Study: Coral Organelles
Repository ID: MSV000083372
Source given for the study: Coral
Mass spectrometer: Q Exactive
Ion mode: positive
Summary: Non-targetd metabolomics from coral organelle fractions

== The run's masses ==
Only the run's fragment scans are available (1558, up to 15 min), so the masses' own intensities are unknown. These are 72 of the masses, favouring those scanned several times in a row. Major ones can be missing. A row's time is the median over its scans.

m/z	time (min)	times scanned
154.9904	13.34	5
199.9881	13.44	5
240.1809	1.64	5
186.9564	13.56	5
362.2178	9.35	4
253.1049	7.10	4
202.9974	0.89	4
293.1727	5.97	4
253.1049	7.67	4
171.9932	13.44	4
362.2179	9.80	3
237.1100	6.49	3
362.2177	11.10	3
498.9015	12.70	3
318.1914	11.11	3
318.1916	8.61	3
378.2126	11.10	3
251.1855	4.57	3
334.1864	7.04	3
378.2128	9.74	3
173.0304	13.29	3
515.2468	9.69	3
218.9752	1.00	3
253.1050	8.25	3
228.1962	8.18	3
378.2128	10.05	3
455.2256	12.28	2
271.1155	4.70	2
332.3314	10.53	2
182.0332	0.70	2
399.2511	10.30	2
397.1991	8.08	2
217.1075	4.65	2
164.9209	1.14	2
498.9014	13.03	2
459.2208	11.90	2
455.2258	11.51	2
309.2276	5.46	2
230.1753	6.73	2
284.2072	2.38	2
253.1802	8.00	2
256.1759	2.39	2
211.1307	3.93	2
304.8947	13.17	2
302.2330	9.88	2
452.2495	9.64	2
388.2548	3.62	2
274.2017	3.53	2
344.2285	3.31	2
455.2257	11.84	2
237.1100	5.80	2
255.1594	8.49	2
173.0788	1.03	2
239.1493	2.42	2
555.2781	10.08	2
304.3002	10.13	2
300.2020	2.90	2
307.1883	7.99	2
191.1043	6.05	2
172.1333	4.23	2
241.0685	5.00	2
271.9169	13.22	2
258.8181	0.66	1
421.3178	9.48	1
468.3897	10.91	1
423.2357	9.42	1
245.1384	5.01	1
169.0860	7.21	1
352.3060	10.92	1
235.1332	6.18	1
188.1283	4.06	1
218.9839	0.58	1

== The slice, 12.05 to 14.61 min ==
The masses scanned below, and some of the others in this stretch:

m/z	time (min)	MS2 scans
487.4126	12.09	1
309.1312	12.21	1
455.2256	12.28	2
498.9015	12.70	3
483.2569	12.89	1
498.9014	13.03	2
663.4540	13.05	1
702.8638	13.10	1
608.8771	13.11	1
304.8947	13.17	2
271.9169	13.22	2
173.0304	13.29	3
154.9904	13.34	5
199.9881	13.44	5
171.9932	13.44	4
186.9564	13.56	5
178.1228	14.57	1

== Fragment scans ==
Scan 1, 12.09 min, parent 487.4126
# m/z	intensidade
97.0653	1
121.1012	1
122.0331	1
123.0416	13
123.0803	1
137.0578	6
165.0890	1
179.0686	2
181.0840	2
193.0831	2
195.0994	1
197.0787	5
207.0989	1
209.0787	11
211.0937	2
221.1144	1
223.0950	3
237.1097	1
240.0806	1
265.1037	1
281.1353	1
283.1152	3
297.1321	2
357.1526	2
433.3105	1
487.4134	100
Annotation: Fragments with one fitting formula: 121.1012 C9H13+, 97.0653 C6H9O+.

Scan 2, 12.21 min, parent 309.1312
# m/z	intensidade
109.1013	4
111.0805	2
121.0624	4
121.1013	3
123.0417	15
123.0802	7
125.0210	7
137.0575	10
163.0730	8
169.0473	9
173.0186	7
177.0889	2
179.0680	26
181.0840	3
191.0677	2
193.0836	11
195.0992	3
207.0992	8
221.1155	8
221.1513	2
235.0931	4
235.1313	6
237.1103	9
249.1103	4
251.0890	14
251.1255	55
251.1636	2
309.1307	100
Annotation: Ion C14H22NaO6+, likely [M+Na]+ of C14H22O6; structure open. Confidence 0.78.
Assigned peaks:
  109.1013: C8H13+
  111.0805: C7H11O+
  121.0624: C6H10NaO+
  121.1013: C9H13+
  125.0210: C4H6NaO3+
  137.0575: C6H10NaO2+
  163.0730: C8H12NaO2+
  169.0473: C6H10NaO4+
  177.0889: C9H14NaO2+
  179.0680: C8H12NaO3+
  181.0840: C8H14NaO3+
  191.0677: C9H12NaO3+
  193.0836: C9H14NaO3+
  195.0992: C9H16NaO3+
  207.0992: C10H16NaO3+
  221.1155: C11H18NaO3+
  221.1513: C12H22NaO2+
  235.1313: C12H20NaO3+
  237.1103: C11H18NaO4+
  249.1103: C12H18NaO4+
  251.0890: C11H16NaO5+
  251.1255: C12H20NaO4+
  309.1307: C14H22NaO6+ (precursor)

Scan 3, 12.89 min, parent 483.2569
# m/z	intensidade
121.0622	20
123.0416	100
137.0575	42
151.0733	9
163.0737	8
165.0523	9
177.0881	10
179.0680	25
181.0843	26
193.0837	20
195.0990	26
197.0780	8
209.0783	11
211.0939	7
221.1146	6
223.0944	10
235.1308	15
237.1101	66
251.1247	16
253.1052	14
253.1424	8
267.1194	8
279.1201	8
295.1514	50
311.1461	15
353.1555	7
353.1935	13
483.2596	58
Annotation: Tentative formulas, best first: C23H40NaO9+ 0.28.

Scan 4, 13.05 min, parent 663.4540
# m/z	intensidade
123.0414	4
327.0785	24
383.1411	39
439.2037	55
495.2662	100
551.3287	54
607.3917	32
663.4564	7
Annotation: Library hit: Tris(2,4-di-tert-butylphenyl)phosphate; C42H63O4P; [M+H]+; CC(C)(C)c1ccc(OP(=O)(Oc2ccc(C(C)(C)C)cc2C(C)(C)C)Oc2ccc(C(C)(C)C)cc2C(C)(C)C)c(C(C)(C)C)c1.
Assigned peaks:
  383.1411: C22H24O4P+
  439.2037: C26H32O4P+
  495.2662: C30H40O4P+
  551.3287: C34H48O4P+
  607.3917: C38H56O4P+
  663.4564: C42H64O4P+ (precursor)

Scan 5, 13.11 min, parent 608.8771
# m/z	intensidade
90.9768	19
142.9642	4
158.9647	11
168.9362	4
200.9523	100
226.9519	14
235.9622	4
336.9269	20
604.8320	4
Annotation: Reads as inorganic or metal-containing ion. Confidence 0.80.

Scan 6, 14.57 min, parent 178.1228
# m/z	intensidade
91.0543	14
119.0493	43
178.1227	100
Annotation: Ion formula C11H16NO+; adduct and structure open. Confidence 1.00.
Assigned peaks:
  91.0543: C7H7+
  119.0493: C8H7O+
  178.1227: C11H16NO+ (precursor)
Candidates for C11H16NO [M]+, with the chance of each:
  0.51 trimethyl(phenacyl)azanium, C[N+](C)(C)CC(=O)c1ccccc1
  0.49 other

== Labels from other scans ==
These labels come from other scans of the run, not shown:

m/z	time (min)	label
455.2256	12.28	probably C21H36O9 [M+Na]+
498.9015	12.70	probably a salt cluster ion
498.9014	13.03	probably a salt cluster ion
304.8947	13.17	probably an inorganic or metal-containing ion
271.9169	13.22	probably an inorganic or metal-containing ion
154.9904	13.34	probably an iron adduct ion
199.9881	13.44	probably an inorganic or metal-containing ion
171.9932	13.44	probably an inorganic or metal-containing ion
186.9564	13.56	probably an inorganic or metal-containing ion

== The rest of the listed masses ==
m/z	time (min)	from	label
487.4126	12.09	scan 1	unassigned
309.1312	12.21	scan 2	probably C14H22O6 [M+Na]+
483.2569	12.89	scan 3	unassigned
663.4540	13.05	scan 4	putatively Tris(2,4-di-tert-butylphenyl)phosphate, C42H63O4P [M+H]+, usually a lab contaminant
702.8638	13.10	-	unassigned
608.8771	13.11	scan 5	probably an inorganic or metal-containing ion
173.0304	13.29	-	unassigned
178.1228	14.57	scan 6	C11H16NO+